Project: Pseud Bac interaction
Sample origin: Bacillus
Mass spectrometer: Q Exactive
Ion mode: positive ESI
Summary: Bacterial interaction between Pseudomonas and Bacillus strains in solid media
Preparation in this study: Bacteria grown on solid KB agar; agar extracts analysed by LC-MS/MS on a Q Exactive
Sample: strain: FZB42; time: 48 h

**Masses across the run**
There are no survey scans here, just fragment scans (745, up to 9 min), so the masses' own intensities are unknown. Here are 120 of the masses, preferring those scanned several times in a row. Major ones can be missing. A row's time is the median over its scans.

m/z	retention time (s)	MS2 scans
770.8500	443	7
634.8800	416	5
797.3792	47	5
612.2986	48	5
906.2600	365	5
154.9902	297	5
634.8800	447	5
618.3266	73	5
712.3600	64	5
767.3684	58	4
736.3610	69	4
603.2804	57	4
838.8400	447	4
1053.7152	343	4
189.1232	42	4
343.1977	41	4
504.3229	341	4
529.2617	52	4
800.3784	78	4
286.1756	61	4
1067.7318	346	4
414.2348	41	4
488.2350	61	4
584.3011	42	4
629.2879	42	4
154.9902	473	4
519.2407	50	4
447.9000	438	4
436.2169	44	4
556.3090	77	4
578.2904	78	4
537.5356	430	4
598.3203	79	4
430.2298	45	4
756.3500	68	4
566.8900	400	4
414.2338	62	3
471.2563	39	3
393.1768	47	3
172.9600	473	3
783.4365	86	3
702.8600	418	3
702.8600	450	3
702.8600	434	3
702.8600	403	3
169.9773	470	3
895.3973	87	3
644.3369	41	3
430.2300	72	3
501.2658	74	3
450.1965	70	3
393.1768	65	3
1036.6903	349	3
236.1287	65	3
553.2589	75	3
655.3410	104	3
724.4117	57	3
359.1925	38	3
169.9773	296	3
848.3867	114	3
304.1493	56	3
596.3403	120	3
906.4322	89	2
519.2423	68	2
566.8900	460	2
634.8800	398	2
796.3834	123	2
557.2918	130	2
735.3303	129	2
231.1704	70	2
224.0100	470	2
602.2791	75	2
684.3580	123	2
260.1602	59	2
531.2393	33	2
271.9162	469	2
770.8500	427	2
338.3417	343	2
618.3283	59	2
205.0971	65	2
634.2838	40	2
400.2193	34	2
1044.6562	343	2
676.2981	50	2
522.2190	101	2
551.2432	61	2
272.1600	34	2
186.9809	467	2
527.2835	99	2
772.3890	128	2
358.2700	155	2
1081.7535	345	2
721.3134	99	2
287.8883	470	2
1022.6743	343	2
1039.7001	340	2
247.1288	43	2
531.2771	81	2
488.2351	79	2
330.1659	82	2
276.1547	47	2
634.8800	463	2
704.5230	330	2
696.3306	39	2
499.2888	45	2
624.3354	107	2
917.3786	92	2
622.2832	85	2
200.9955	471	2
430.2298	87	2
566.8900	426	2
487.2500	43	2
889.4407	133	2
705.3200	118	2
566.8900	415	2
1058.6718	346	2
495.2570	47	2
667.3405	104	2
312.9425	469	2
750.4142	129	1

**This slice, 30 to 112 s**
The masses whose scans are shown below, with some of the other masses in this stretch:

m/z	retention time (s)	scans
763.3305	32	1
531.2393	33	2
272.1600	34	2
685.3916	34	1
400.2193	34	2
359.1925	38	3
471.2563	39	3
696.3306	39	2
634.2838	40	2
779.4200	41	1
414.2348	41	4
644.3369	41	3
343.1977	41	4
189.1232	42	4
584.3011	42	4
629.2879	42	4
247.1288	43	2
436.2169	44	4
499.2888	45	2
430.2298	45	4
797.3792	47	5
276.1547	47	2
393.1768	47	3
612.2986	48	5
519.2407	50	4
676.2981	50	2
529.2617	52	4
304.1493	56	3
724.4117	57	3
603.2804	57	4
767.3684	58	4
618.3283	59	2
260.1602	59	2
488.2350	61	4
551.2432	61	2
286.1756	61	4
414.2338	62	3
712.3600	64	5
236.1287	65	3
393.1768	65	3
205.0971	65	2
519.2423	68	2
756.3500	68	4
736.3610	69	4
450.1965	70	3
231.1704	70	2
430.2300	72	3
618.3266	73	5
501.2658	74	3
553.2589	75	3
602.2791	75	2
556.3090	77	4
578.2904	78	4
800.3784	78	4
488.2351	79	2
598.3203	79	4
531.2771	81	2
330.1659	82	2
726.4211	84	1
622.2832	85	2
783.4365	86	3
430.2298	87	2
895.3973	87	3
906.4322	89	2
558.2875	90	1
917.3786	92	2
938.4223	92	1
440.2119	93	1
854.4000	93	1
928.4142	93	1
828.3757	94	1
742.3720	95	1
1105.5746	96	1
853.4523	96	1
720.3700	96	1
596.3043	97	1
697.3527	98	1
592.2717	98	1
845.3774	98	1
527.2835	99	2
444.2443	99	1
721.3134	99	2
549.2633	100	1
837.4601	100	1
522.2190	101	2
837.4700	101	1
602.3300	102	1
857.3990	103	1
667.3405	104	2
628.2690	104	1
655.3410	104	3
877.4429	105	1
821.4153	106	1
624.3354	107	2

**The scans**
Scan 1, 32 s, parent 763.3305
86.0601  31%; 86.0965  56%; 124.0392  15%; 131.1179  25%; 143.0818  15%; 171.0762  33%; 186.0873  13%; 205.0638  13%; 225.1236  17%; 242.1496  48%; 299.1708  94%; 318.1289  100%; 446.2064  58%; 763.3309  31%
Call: Low-mass fragments fit 171.0762 C7H11N2O3+, 143.0818 C6H11N2O2+, 131.1179 C6H15N2O+, 124.0392 C6H6NO2+, 86.0965 C5H12N+, 86.0601 C4H8NO+. Often a marker: 86.0965 (leucine or isoleucine immonium); isomers are possible. Formula: undetermined. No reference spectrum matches.

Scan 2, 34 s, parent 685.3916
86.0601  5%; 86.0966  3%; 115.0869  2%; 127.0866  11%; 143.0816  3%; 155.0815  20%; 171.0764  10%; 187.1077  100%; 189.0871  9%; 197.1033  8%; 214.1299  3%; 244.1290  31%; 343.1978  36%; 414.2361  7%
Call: Tentative composition C30H53N8O10+. Estimated probability 0.75.
Ranked candidates for C15H26N4O5 [2M+H]+:
  CC(NC(=O)C1CCCN1C(=O)CNC(=O)C(N)C(C)C)C(=O)O (in silico) (0.22)
  other (0.78)
Annotated peaks:
  m/z 244.1290 C10H18N3O4+
  m/z 197.1033 C8H13N4O2+
  m/z 189.0871 C7H13N2O4+
  m/z 187.1077 C8H15N2O3+
  m/z 171.0764 C7H11N2O3+
  m/z 155.0815 C7H11N2O2+
  m/z 127.0866 C6H11N2O+
  m/z 86.0601 C4H8NO+

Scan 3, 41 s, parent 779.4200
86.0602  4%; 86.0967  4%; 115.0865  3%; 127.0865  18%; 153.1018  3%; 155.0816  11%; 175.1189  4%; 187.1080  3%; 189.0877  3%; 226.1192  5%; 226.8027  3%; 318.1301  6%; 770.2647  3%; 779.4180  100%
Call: Low-mass fragments fit 155.0816 C7H11N2O2+, 127.0865 C6H11N2O+, 115.0865 C5H11N2O+, 86.0967 C5H12N+, 86.0602 C4H8NO+. Often a marker: 86.0967 (leucine or isoleucine immonium); isomers are possible. Formula: undetermined. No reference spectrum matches.

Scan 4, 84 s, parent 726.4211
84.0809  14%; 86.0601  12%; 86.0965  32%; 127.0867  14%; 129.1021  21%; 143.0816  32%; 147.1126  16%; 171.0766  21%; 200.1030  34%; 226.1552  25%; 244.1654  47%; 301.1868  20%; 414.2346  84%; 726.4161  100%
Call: Low-mass fragments fit 171.0766 C7H11N2O3+, 147.1126 C6H15N2O2+, 143.0816 C6H11N2O2+, 129.1021 C6H13N2O+, 127.0867 C6H11N2O+, 86.0965 C5H12N+, 86.0601 C4H8NO+, 84.0809 C5H10N+. Often a marker: 86.0965 (leucine or isoleucine immonium), 84.0809 (lysine or pipecolate immonium); isomers are possible. Formula: undetermined. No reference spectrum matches.

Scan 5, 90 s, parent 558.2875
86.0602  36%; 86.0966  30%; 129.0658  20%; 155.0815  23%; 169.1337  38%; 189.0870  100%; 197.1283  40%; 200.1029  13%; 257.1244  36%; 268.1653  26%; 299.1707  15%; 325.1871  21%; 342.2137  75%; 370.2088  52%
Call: C23H40N7O9+; most likely C23H39N7O9 as [M+H]+. No structure assigned. Estimated probability 0.74.
Annotated peaks:
  m/z 370.2088 C16H28N5O5+
  m/z 342.2137 C15H28N5O4+
  m/z 325.1871 C15H25N4O4+
  m/z 268.1653 C13H22N3O3+
  m/z 257.1244 C10H17N4O4+
  m/z 200.1029 C8H14N3O3+
  m/z 197.1283 C10H17N2O2+
  m/z 189.0870 C7H13N2O4+
  m/z 169.1337 C9H17N2O+
  m/z 155.0815 C7H11N2O2+
  m/z 129.0658 C5H9N2O2+
  m/z 86.0966 C5H12N+
  m/z 86.0602 C4H8NO+

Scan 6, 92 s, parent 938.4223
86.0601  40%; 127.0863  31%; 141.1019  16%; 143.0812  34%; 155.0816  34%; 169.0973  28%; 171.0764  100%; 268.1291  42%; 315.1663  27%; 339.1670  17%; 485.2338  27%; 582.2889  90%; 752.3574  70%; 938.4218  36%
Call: Tentative composition C39H60N11O16+. Estimated probability 0.67.
Annotated peaks:
  m/z 938.4218 C39H60N11O16+ (precursor)
  m/z 315.1663 C13H23N4O5+
  m/z 268.1291 C12H18N3O4+
  m/z 171.0764 C7H11N2O3+
  m/z 169.0973 C8H13N2O2+
  m/z 155.0816 C7H11N2O2+
  m/z 143.0812 C6H11N2O2+
  m/z 141.1019 C7H13N2O+
  m/z 127.0863 C6H11N2O+
  m/z 86.0601 C4H8NO+

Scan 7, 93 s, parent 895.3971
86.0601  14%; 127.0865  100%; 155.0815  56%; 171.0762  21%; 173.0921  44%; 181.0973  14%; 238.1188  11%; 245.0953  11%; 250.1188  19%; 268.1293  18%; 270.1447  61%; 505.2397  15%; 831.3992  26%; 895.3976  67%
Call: Tentatively CSCCC(NC(=O)C1CCCN1C(=O)CNC(=O)C1CC(O)CN1C(=O)C1CCCN1C(=O)CNC(=O)C1CC(O)CN1C(=O)C1CCCN1C(=O)CN)C(=O)NCC(=O)O or a related isomer (C38H58N10O13S, [M+H]+). Estimated probability 0.52.
Annotated peaks:
  m/z 895.3976 C38H59N10O13S+ (precursor)
  m/z 831.3992 C37H55N10O12+
  m/z 173.0921 C7H13N2O3+
  m/z 171.0762 C7H11N2O3+
  m/z 155.0815 C7H11N2O2+
  m/z 127.0865 C6H11N2O+
  m/z 86.0601 C4H8NO+

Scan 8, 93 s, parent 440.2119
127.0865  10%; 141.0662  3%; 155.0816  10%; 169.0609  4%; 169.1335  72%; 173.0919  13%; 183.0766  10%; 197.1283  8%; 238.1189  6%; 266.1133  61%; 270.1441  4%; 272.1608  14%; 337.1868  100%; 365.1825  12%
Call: C19H30N5O7+; most likely C19H29N5O7 as [M+H]+. No structure assigned. Estimated probability 0.97.
Ranked candidates for C19H29N5O7 [M+H]+:
  CC(C)C(NC(=O)C1CCCN1C(=O)CNC(=O)C1CCC(=O)N1)C(=O)NCC(=O)O (in silico) (0.22)
  other (0.78)
Annotated peaks:
  m/z 365.1825 C17H25N4O5+
  m/z 337.1868 C16H25N4O4+
  m/z 272.1608 C12H22N3O4+
  m/z 270.1441 C12H20N3O4+
  m/z 266.1133 C12H16N3O4+
  m/z 238.1189 C11H16N3O3+
  m/z 197.1283 C10H17N2O2+
  m/z 183.0766 C8H11N2O3+
  m/z 173.0919 C7H13N2O3+
  m/z 169.1335 C9H17N2O+
  m/z 169.0609 C7H9N2O3+
  m/z 155.0816 C7H11N2O2+
  m/z 127.0865 C6H11N2O+

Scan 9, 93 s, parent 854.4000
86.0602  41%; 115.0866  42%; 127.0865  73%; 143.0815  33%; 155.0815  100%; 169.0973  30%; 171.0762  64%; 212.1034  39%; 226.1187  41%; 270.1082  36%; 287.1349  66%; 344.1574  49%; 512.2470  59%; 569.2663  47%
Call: Low-mass fragments fit 171.0762 C7H11N2O3+, 169.0973 C8H13N2O2+, 155.0815 C7H11N2O2+, 143.0815 C6H11N2O2+, 127.0865 C6H11N2O+, 115.0866 C5H11N2O+, 86.0602 C4H8NO+. Formula: undetermined. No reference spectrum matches.

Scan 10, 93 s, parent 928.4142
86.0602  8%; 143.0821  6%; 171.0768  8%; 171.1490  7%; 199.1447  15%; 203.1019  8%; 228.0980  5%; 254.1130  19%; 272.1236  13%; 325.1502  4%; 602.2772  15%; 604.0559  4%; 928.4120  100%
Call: Low-mass fragments fit 171.1490 C9H19N2O+, 171.0768 C7H11N2O3+, 143.0821 C6H11N2O2+, 86.0602 C4H8NO+. Formula: undetermined. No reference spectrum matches.

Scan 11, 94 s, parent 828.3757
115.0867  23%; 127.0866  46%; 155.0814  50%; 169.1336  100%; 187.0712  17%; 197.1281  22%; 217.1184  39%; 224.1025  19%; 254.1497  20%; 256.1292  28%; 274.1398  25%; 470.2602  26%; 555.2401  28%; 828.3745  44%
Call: Tentative composition C34H54N9O15+. Estimated probability 0.59.
Annotated peaks:
  m/z 828.3745 C34H54N9O15+ (precursor)
  m/z 274.1398 C11H20N3O5+
  m/z 256.1292 C11H18N3O4+
  m/z 254.1497 C12H20N3O3+
  m/z 224.1025 C10H14N3O3+
  m/z 217.1184 C9H17N2O4+
  m/z 197.1281 C10H17N2O2+
  m/z 187.0712 C7H11N2O4+
  m/z 169.1336 C9H17N2O+
  m/z 155.0814 C7H11N2O2+
  m/z 127.0866 C6H11N2O+
  m/z 115.0867 C5H11N2O+

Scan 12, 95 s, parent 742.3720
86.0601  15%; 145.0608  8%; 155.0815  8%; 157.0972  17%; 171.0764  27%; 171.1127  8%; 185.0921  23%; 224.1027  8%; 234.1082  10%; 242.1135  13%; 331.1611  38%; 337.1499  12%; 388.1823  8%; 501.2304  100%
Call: Low-mass fragments fit 171.1127 C8H15N2O2+, 171.0764 C7H11N2O3+, 157.0972 C7H13N2O2+, 155.0815 C7H11N2O2+, 145.0608 C5H9N2O3+, 86.0601 C4H8NO+. Formula: undetermined. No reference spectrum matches.

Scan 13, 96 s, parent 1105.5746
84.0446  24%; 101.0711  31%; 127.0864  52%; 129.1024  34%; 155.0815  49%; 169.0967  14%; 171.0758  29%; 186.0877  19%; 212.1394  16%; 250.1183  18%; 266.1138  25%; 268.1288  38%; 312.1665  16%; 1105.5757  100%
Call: Low-mass fragments fit 171.0758 C7H11N2O3+, 155.0815 C7H11N2O2+, 129.1024 C6H13N2O+, 127.0864 C6H11N2O+, 101.0711 C4H9N2O+, 84.0446 C4H6NO+. Often a marker: 84.0446 (glutamate or glutamine fragment); isomers are possible. Formula: undetermined. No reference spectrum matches.

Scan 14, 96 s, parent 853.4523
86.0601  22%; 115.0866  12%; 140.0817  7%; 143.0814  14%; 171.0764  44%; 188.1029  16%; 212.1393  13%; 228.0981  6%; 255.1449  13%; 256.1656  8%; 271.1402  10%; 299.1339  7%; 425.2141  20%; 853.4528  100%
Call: Tentative composition C36H61N12O12+. Estimated probability 0.63.
Annotated peaks:
  m/z 853.4528 C36H61N12O12+ (precursor)
  m/z 271.1402 C11H19N4O4+
  m/z 256.1656 C12H22N3O3+
  m/z 255.1449 C11H19N4O3+
  m/z 228.0981 C9H14N3O4+
  m/z 212.1393 C10H18N3O2+
  m/z 188.1029 C7H14N3O3+
  m/z 171.0764 C7H11N2O3+
  m/z 143.0814 C6H11N2O2+
  m/z 140.0817 C6H10N3O+
  m/z 115.0866 C5H11N2O+
  m/z 86.0601 C4H8NO+

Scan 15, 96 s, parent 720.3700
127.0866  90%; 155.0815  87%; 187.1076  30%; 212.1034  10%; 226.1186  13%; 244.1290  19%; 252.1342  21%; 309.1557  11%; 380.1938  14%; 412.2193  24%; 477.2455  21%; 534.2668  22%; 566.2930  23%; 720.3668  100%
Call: C32H50N9O10+; most likely C32H49N9O10 as [M+H]+. No structure assigned. Estimated probability 0.97. Likely class: Polypeptides.
Ranked candidates for C32H49N9O10 [M+H]+:
  CC(NC(=O)C1CCCN1C(=O)CNC(=O)C(C)NC(=O)C1CCCN1C(=O)CNC(=O)C1CCCN1C(=O)C1CCCN1C(=O)CN)C(=O)O (in silico) (0.17)
  other (0.83)
Annotated peaks:
  m/z 720.3668 C32H50N9O10+ (precursor)
  m/z 566.2930 C25H40N7O8+
  m/z 534.2668 C24H36N7O7+
  m/z 309.1557 C14H21N4O4+
  m/z 252.1342 C12H18N3O3+
  m/z 244.1290 C10H18N3O4+
  m/z 226.1186 C10H16N3O3+
  m/z 212.1034 C9H14N3O3+
  m/z 187.1076 C8H15N2O3+
  m/z 155.0815 C7H11N2O2+
  m/z 127.0866 C6H11N2O+

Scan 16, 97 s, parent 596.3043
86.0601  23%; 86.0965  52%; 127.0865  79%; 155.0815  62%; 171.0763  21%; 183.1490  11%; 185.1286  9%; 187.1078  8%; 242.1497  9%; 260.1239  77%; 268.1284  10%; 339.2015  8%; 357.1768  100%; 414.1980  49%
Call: C26H42N7O9+; most likely C26H41N7O9 as [M+H]+. No structure assigned. A better scan would help confirm this. Estimated probability 0.76.
Ranked candidates for C26H41N7O9 [M+H]+:
  CC(C)C(NC(=O)CN)C(=O)N1CCCC1C(=O)NCC(=O)N1CCCC1C(=O)N1CC(O)CC1C(=O)NCC(=O)O (in silico) (0.11)
  other (0.89)
Annotated peaks:
  m/z 414.1980 C17H28N5O7+
  m/z 357.1768 C15H25N4O6+
  m/z 268.1284 C12H18N3O4+
  m/z 260.1239 C10H18N3O5+
  m/z 242.1497 C11H20N3O3+
  m/z 187.1078 C8H15N2O3+
  m/z 185.1286 C9H17N2O2+
  m/z 183.1490 C10H19N2O+
  m/z 171.0763 C7H11N2O3+
  m/z 155.0815 C7H11N2O2+
  m/z 127.0865 C6H11N2O+
  m/z 86.0965 C5H12N+
  m/z 86.0601 C4H8NO+

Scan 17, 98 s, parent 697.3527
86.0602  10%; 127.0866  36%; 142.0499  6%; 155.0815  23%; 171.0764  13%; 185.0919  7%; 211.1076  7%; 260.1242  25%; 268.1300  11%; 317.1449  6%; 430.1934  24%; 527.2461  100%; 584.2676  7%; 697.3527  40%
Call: C30H49N8O11+; most likely C30H48N8O11 as [M+H]+. No structure assigned. Estimated probability 0.81.
Annotated peaks:
  m/z 697.3527 C30H49N8O11+ (precursor)
  m/z 584.2676 C24H38N7O10+
  m/z 527.2461 C22H35N6O9+
  m/z 430.1934 C17H28N5O8+
  m/z 260.1242 C10H18N3O5+
  m/z 211.1076 C10H15N2O3+
  m/z 185.0919 C8H13N2O3+
  m/z 171.0764 C7H11N2O3+
  m/z 155.0815 C7H11N2O2+
  m/z 142.0499 C6H8NO3+
  m/z 127.0866 C6H11N2O+
  m/z 86.0602 C4H8NO+

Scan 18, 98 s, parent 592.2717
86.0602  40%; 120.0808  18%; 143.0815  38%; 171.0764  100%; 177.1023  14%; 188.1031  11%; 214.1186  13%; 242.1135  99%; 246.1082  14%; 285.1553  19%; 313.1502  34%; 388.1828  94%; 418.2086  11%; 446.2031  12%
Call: C26H38N7O9+; most likely C26H37N7O9 as [M+H]+. No structure assigned. Estimated probability 0.82.
Ranked candidates for C26H37N7O9 [M+H]+:
  CC(NC(=O)CNC(=O)C1CC(O)CN1C(=O)C(Cc1ccccc1)NC(=O)CN)C(=O)NC(C)C(=O)NCC(=O)O (in silico) (0.15)
  other (0.85)
Annotated peaks:
  m/z 446.2031 C21H28N5O6+
  m/z 388.1828 C15H26N5O7+
  m/z 246.1082 C9H16N3O5+
  m/z 242.1135 C10H16N3O4+
  m/z 214.1186 C9H16N3O3+
  m/z 188.1031 C7H14N3O3+
  m/z 177.1023 C10H13N2O+
  m/z 171.0764 C7H11N2O3+
  m/z 143.0815 C6H11N2O2+
  m/z 120.0808 C8H10N+
  m/z 86.0602 C4H8NO+

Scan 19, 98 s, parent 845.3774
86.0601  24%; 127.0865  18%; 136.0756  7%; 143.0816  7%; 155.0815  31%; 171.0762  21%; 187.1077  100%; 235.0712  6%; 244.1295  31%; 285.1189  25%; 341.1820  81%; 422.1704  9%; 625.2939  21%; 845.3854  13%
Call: C37H53N10O13+; most likely C37H52N10O13 as [M+H]+. No structure assigned. Estimated probability 0.80.
Ranked candidates for C37H52N10O13 [M+H]+:
  CC(NC(=O)C1CCCN1C(=O)CNC(=O)C1CCCN1C(=O)C(CC(N)=O)NC(=O)CNC(=O)C1CC(O)CN1C(=O)C(Cc1ccc(O)cc1)NC(=O)CN)C(=O)O (in silico) (0.10)
  other (0.90)
Annotated peaks:
  m/z 845.3854 C37H53N10O13+ (precursor)
  m/z 625.2939 C26H41N8O10+
  m/z 422.1704 C23H24N3O5+
  m/z 244.1295 C10H18N3O4+
  m/z 235.0712 C11H11N2O4+
  m/z 187.1077 C8H15N2O3+
  m/z 171.0762 C7H11N2O3+
  m/z 155.0815 C7H11N2O2+
  m/z 143.0816 C6H11N2O2+
  m/z 136.0756 C8H10NO+
  m/z 127.0865 C6H11N2O+
  m/z 86.0601 C4H8NO+

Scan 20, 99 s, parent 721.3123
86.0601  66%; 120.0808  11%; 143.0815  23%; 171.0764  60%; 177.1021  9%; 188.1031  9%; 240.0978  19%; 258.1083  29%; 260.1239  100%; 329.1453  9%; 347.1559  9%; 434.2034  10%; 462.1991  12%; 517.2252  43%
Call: C31H45N8O12+; most likely C31H44N8O12 as [M+H]+. No structure assigned. Estimated probability 0.93.
Annotated peaks:
  m/z 517.2252 C20H33N6O10+
  m/z 462.1991 C21H28N5O7+
  m/z 260.1239 C10H18N3O5+
  m/z 258.1083 C10H16N3O5+
  m/z 240.0978 C10H14N3O4+
  m/z 188.1031 C7H14N3O3+
  m/z 177.1021 C10H13N2O+
  m/z 171.0764 C7H11N2O3+
  m/z 143.0815 C6H11N2O2+
  m/z 120.0808 C8H10N+
  m/z 86.0601 C4H8NO+

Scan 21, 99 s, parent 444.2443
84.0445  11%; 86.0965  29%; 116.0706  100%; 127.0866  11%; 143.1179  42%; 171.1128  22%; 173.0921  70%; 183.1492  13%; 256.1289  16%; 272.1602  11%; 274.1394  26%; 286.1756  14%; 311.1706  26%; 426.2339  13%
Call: Tentative composition C19H34N5O7+. The call may need more than this one scan. Estimated probability 0.53.
Annotated peaks:
  m/z 426.2339 C19H32N5O6+
  m/z 311.1706 C14H23N4O4+
  m/z 286.1756 C13H24N3O4+
  m/z 274.1394 C11H20N3O5+
  m/z 272.1602 C12H22N3O4+
  m/z 256.1289 C11H18N3O4+
  m/z 183.1492 C10H19N2O+
  m/z 173.0921 C7H13N2O3+
  m/z 171.1128 C8H15N2O2+
  m/z 143.1179 C7H15N2O+
  m/z 127.0866 C6H11N2O+
  m/z 116.0706 C5H10NO2+
  m/z 86.0965 C5H12N+
  m/z 84.0445 C4H6NO+

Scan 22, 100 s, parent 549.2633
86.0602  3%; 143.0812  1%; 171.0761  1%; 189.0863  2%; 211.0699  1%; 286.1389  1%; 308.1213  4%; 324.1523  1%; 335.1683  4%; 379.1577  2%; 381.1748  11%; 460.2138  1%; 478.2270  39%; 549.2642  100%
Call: C23H38N6NaO8+; most likely C23H38N6O8 as [M+Na]+. No structure assigned. This ion alone may not settle the call. Estimated probability 0.92.
Annotated peaks:
  m/z 549.2642 C23H38N6NaO8+ (precursor)
  m/z 478.2270 C20H33N5NaO7+
  m/z 381.1748 C15H26N4NaO6+
  m/z 86.0602 C4H8NO+

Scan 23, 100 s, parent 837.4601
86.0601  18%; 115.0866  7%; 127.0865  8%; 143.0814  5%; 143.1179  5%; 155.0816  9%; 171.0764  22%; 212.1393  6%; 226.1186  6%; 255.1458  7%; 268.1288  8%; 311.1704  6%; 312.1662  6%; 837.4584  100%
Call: C36H61N12O11+; most likely C36H60N12O11 as [M+H]+. No structure assigned. Estimated probability 0.80.
Annotated peaks:
  m/z 837.4584 C36H61N12O11+ (precursor)
  m/z 268.1288 C12H18N3O4+
  m/z 255.1458 C11H19N4O3+
  m/z 226.1186 C10H16N3O3+
  m/z 212.1393 C10H18N3O2+
  m/z 171.0764 C7H11N2O3+
  m/z 155.0816 C7H11N2O2+
  m/z 143.1179 C7H15N2O+
  m/z 143.0814 C6H11N2O2+
  m/z 127.0865 C6H11N2O+
  m/z 115.0866 C5H11N2O+
  m/z 86.0601 C4H8NO+

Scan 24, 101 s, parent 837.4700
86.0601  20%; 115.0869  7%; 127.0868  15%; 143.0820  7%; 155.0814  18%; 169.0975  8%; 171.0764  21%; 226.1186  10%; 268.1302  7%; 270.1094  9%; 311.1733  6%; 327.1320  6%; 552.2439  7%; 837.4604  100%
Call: Low-mass fragments fit 171.0764 C7H11N2O3+, 169.0975 C8H13N2O2+, 155.0814 C7H11N2O2+, 143.0820 C6H11N2O2+, 127.0868 C6H11N2O+, 115.0869 C5H11N2O+, 86.0601 C4H8NO+. Formula: undetermined. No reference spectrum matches.

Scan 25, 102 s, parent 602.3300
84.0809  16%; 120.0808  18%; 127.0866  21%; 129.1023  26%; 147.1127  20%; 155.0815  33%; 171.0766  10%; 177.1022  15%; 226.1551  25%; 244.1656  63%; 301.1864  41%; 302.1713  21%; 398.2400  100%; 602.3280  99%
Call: C29H44N7O7+; most likely C29H43N7O7 as [M+H]+. No structure assigned. Estimated probability 0.94. Likely class: Polypeptides.
Ranked candidates for C29H43N7O7 [M+H]+:
  NCCCCC(NC(=O)C1CCCN1C(=O)CNC(=O)C1CCCN1C(=O)C(Cc1ccccc1)NC(=O)CN)C(=O)O (in silico) (0.22)
  other (0.78)
Annotated peaks:
  m/z 602.3280 C29H44N7O7+ (precursor)
  m/z 398.2400 C18H32N5O5+
  m/z 302.1713 C13H24N3O5+
  m/z 301.1864 C13H25N4O4+
  m/z 244.1656 C11H22N3O3+
  m/z 226.1551 C11H20N3O2+
  m/z 177.1022 C10H13N2O+
  m/z 171.0766 C7H11N2O3+
  m/z 155.0815 C7H11N2O2+
  m/z 147.1127 C6H15N2O2+
  m/z 129.1023 C6H13N2O+
  m/z 127.0866 C6H11N2O+
  m/z 120.0808 C8H10N+
  m/z 84.0809 C5H10N+

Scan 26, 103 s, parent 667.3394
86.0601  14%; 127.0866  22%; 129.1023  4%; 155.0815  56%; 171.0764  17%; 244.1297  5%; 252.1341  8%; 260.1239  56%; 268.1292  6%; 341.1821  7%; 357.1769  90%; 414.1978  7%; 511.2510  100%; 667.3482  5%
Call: C29H47N8O10+; most likely C29H46N8O10 as [M+H]+. No structure assigned. Estimated probability 0.94.
Ranked candidates for C29H46N8O10 [M+H]+:
  CC(NC(=O)CNC(=O)C1CC(O)CN1C(=O)C1CCCN1C(=O)CNC(=O)C1CCCN1C(=O)C(NC(=O)CN)C(C)C)C(=O)O (in silico) (0.15)
  other (0.85)
Annotated peaks:
  m/z 667.3482 C29H47N8O10+ (precursor)
  m/z 511.2510 C22H35N6O8+
  m/z 414.1978 C17H28N5O7+
  m/z 268.1292 C12H18N3O4+
  m/z 260.1239 C10H18N3O5+
  m/z 252.1341 C12H18N3O3+
  m/z 171.0764 C7H11N2O3+
  m/z 155.0815 C7H11N2O2+
  m/z 129.1023 C6H13N2O+
  m/z 127.0866 C6H11N2O+
  m/z 86.0601 C4H8NO+

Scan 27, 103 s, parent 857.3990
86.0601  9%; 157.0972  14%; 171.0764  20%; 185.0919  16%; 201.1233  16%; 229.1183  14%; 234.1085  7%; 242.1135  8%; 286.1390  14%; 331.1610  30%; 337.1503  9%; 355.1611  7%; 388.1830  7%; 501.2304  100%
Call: C35H57N10O15+; most likely C35H56N10O15 as [M+H]+. No structure assigned. Estimated probability 0.77.
Annotated peaks:
  m/z 286.1390 C12H20N3O5+
  m/z 242.1135 C10H16N3O4+
  m/z 234.1085 C8H16N3O5+
  m/z 229.1183 C10H17N2O4+
  m/z 201.1233 C9H17N2O3+
  m/z 185.0919 C8H13N2O3+
  m/z 171.0764 C7H11N2O3+
  m/z 157.0972 C7H13N2O2+
  m/z 86.0601 C4H8NO+

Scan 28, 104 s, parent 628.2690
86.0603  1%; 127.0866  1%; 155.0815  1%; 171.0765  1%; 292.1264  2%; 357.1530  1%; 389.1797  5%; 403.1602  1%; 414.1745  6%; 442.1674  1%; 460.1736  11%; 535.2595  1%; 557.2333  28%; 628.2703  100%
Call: Tentative composition C27H39N7NaO9+. Estimated probability 0.61.
Ranked candidates for C27H39N7O9 [M+Na]+:
  CC(NC(=O)C1CCCN1C(=O)CNC(=O)C1CCCN1C(=O)C1CCCN1C(=O)CNC(=O)C1CCC(=O)N1)C(=O)O (in silico) (0.16)
  other (0.84)
Annotated peaks:
  m/z 628.2703 C27H39N7NaO9+ (precursor)
  m/z 557.2333 C24H34N6NaO8+
  m/z 292.1264 C12H19N3NaO4+
  m/z 86.0603 C4H8NO+

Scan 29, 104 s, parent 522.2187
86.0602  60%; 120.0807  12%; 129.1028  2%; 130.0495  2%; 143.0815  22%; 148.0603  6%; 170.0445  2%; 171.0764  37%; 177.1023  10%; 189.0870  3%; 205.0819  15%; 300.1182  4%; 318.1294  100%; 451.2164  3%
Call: C23H32N5O9+; most likely C23H31N5O9 as [M+H]+. No structure assigned. Estimated probability 0.99. Likely class: Carboxylic acids and derivatives.
Ranked candidates for C23H31N5O9 [M+H]+:
  NCC(=O)NC(Cc1ccccc1)C(=O)N1CC(O)CC1C(=O)NCC(=O)NC(CCC(=O)O)C(=O)O (in silico) (0.20)
  other (0.80)
Annotated peaks:
  m/z 318.1294 C12H20N3O7+
  m/z 205.0819 C7H13N2O5+
  m/z 177.1023 C10H13N2O+
  m/z 171.0764 C7H11N2O3+
  m/z 148.0603 C5H10NO4+
  m/z 143.0815 C6H11N2O2+
  m/z 120.0807 C8H10N+
  m/z 86.0602 C4H8NO+

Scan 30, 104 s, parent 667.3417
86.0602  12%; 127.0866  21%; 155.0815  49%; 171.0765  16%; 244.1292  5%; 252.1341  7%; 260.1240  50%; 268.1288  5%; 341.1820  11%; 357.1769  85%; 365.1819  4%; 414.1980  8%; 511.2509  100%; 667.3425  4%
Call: C29H47N8O10+; most likely C29H46N8O10 as [M+H]+. No structure assigned. Estimated probability 0.94. Likely class: Polypeptides.
Ranked candidates for C29H46N8O10 [M+H]+:
  CC(NC(=O)CNC(=O)C1CC(O)CN1C(=O)C1CCCN1C(=O)CNC(=O)C1CCCN1C(=O)C(NC(=O)CN)C(C)C)C(=O)O (in silico) (0.15)
  other (0.85)
Annotated peaks:
  m/z 667.3425 C29H47N8O10+ (precursor)
  m/z 511.2509 C22H35N6O8+
  m/z 414.1980 C17H28N5O7+
  m/z 268.1288 C12H18N3O4+
  m/z 260.1240 C10H18N3O5+
  m/z 252.1341 C12H18N3O3+
  m/z 244.1292 C10H18N3O4+
  m/z 171.0765 C7H11N2O3+
  m/z 155.0815 C7H11N2O2+
  m/z 127.0866 C6H11N2O+
  m/z 86.0602 C4H8NO+

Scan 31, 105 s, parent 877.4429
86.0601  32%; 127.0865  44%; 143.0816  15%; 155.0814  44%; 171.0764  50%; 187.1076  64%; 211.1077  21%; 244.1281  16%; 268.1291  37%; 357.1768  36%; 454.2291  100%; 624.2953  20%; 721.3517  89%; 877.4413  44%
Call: Tentative composition C39H61N10O13+. Estimated probability 0.54.
Annotated peaks:
  m/z 877.4413 C39H61N10O13+ (precursor)
  m/z 268.1291 C12H18N3O4+
  m/z 244.1281 C8H16N6O3+•
  m/z 211.1077 C10H15N2O3+
  m/z 187.1076 C8H15N2O3+
  m/z 171.0764 C7H11N2O3+
  m/z 155.0814 C7H11N2O2+
  m/z 143.0816 C6H11N2O2+
  m/z 127.0865 C6H11N2O+
  m/z 86.0601 C4H8NO+

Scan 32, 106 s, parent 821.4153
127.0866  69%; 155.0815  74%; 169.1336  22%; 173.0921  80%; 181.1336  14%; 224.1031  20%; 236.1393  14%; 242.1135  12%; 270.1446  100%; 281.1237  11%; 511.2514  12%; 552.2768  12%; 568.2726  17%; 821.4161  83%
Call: Tentative composition C36H57N10O12+. Estimated probability 0.52.
Annotated peaks:
  m/z 821.4161 C36H57N10O12+ (precursor)
  m/z 568.2726 C24H38N7O9+
  m/z 270.1446 C12H20N3O4+
  m/z 242.1135 C10H16N3O4+
  m/z 236.1393 C12H18N3O2+
  m/z 224.1031 C10H14N3O3+
  m/z 181.1336 C10H17N2O+
  m/z 173.0921 C7H13N2O3+
  m/z 169.1336 C9H17N2O+
  m/z 155.0815 C7H11N2O2+
  m/z 127.0866 C6H11N2O+

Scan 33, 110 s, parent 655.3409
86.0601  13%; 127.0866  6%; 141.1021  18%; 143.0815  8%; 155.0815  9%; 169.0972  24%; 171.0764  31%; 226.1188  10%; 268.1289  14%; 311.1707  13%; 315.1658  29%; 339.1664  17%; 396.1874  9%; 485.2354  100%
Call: C28H47N8O10+; most likely C28H46N8O10 as [M+H]+. No structure assigned. Estimated probability 0.81.
Annotated peaks:
  m/z 485.2354 C20H33N6O8+
  m/z 268.1289 C12H18N3O4+
  m/z 226.1188 C10H16N3O3+
  m/z 171.0764 C7H11N2O3+
  m/z 169.0972 C8H13N2O2+
  m/z 155.0815 C7H11N2O2+
  m/z 143.0815 C6H11N2O2+
  m/z 141.1021 C7H13N2O+
  m/z 127.0866 C6H11N2O+
  m/z 86.0601 C4H8NO+

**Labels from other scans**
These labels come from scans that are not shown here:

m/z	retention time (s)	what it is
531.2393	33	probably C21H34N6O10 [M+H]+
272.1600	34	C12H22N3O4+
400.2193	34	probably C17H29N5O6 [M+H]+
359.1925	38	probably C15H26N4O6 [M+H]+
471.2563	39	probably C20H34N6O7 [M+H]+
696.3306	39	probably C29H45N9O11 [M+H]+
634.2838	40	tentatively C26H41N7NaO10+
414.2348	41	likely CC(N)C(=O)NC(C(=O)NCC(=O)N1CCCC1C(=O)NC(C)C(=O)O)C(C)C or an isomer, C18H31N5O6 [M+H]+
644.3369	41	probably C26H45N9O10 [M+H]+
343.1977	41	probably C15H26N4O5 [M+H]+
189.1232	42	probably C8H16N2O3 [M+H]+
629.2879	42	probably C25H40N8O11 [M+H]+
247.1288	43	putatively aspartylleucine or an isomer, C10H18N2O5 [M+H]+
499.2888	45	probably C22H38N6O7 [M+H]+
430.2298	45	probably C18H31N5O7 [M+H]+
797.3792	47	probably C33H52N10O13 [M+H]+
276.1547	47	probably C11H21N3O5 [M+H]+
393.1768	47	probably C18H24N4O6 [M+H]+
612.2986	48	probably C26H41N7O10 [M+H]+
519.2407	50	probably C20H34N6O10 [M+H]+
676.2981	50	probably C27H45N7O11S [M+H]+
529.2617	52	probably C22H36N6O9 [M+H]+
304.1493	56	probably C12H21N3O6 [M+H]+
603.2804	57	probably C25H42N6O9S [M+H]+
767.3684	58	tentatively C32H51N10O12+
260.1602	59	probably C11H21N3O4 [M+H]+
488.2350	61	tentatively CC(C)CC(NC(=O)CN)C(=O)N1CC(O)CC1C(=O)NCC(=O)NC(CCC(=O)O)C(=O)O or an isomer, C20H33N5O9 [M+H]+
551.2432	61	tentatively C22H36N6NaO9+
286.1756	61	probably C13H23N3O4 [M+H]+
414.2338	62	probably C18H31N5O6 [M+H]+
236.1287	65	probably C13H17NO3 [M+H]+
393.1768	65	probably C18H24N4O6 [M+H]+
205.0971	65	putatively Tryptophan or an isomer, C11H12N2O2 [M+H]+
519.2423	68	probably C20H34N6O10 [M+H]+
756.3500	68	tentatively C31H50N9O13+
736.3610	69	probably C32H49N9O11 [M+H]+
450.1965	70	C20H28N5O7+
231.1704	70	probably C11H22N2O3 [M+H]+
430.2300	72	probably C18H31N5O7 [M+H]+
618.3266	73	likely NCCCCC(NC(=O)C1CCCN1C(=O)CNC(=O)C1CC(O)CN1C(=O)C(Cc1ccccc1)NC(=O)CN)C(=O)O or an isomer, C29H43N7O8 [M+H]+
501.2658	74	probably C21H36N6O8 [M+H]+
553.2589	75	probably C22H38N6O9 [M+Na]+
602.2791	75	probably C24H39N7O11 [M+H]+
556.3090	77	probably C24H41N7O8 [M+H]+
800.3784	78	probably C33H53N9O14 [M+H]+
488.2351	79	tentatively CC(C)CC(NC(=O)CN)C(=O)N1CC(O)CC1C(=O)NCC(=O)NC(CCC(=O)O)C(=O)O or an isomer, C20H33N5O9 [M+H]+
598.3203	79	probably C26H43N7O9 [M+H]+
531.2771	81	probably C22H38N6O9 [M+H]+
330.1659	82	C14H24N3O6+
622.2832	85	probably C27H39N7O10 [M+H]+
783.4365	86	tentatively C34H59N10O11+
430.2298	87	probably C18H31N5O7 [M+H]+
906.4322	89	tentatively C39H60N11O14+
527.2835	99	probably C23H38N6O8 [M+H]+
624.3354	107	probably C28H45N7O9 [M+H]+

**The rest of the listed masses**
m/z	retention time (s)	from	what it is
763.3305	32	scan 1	unknown
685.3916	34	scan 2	tentatively C30H53N8O10+
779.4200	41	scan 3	unknown
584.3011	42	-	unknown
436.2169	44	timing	probably [M+Na]+ of the molecule that gives 414.2348 (C18H31N5O6)
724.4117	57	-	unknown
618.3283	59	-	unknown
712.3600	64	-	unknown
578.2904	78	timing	probably [M+Na]+ of the molecule that gives 556.3090 (C24H41N7O8)
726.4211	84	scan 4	unknown
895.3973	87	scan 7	tentatively CSCCC(NC(=O)C1CCCN1C(=O)CNC(=O)C1CC(O)CN1C(=O)C1CCCN1C(=O)CNC(=O)C1CC(O)CN1C(=O)C1CCCN1C(=O)CN)C(=O)NCC(=O)O or an isomer, C38H58N10O13S [M+H]+
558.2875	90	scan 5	probably C23H39N7O9 [M+H]+
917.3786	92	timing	probably [M+Na]+ of the molecule that gives 895.3973 (C38H58N10O13S)
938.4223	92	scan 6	tentatively C39H60N11O16+
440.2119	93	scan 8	probably C19H29N5O7 [M+H]+
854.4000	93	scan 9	unknown
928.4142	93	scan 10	unknown
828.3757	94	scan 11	tentatively C34H54N9O15+
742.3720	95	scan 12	unknown
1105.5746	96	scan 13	unknown
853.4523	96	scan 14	tentatively C36H61N12O12+
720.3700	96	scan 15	probably C32H49N9O10 [M+H]+
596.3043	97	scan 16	probably C26H41N7O9 [M+H]+
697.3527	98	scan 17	probably C30H48N8O11 [M+H]+
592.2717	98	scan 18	probably C26H37N7O9 [M+H]+
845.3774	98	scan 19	probably C37H52N10O13 [M+H]+
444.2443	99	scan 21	tentatively C19H34N5O7+
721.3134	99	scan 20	probably C31H44N8O12 [M+H]+
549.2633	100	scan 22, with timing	probably [M+Na]+ of the molecule that gives 527.2835 (C23H38N6O8)
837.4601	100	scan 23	probably C36H60N12O11 [M+H]+
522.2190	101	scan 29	probably C23H31N5O9 [M+H]+
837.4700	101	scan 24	unknown
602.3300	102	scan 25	probably C29H43N7O7 [M+H]+
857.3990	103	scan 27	probably C35H56N10O15 [M+H]+
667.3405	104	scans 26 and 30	probably C29H46N8O10 [M+H]+
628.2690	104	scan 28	tentatively C27H39N7NaO9+
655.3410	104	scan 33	probably C28H46N8O10 [M+H]+
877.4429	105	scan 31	tentatively C39H61N10O13+
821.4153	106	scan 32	tentatively C36H57N10O12+

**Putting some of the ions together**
- At 41 s, 2 masses probably come from one molecule, likely CC(N)C(=O)NC(C(=O)NCC(=O)N1CCCC1C(=O)NC(C)C(=O)O)C(C)C or an isomer (C18H31N5O6): 414.2348 [M+H]+ and 436.2169 [M+Na]+.
- At 77 s, 2 masses probably come from one molecule, C24H41N7O8: 556.3090 [M+H]+ and 578.2904 [M+Na]+.
- At 87 s, 2 masses probably come from one molecule, tentatively CSCCC(NC(=O)C1CCCN1C(=O)CNC(=O)C1CC(O)CN1C(=O)C1CCCN1C(=O)CNC(=O)C1CC(O)CN1C(=O)C1CCCN1C(=O)CN)C(=O)NCC(=O)O or an isomer (C38H58N10O13S): 895.3973 [M+H]+ and 917.3786 [M+Na]+.
- At 99 s, 2 masses probably come from one molecule, C23H38N6O8: 527.2835 [M+H]+ and 549.2633 [M+Na]+.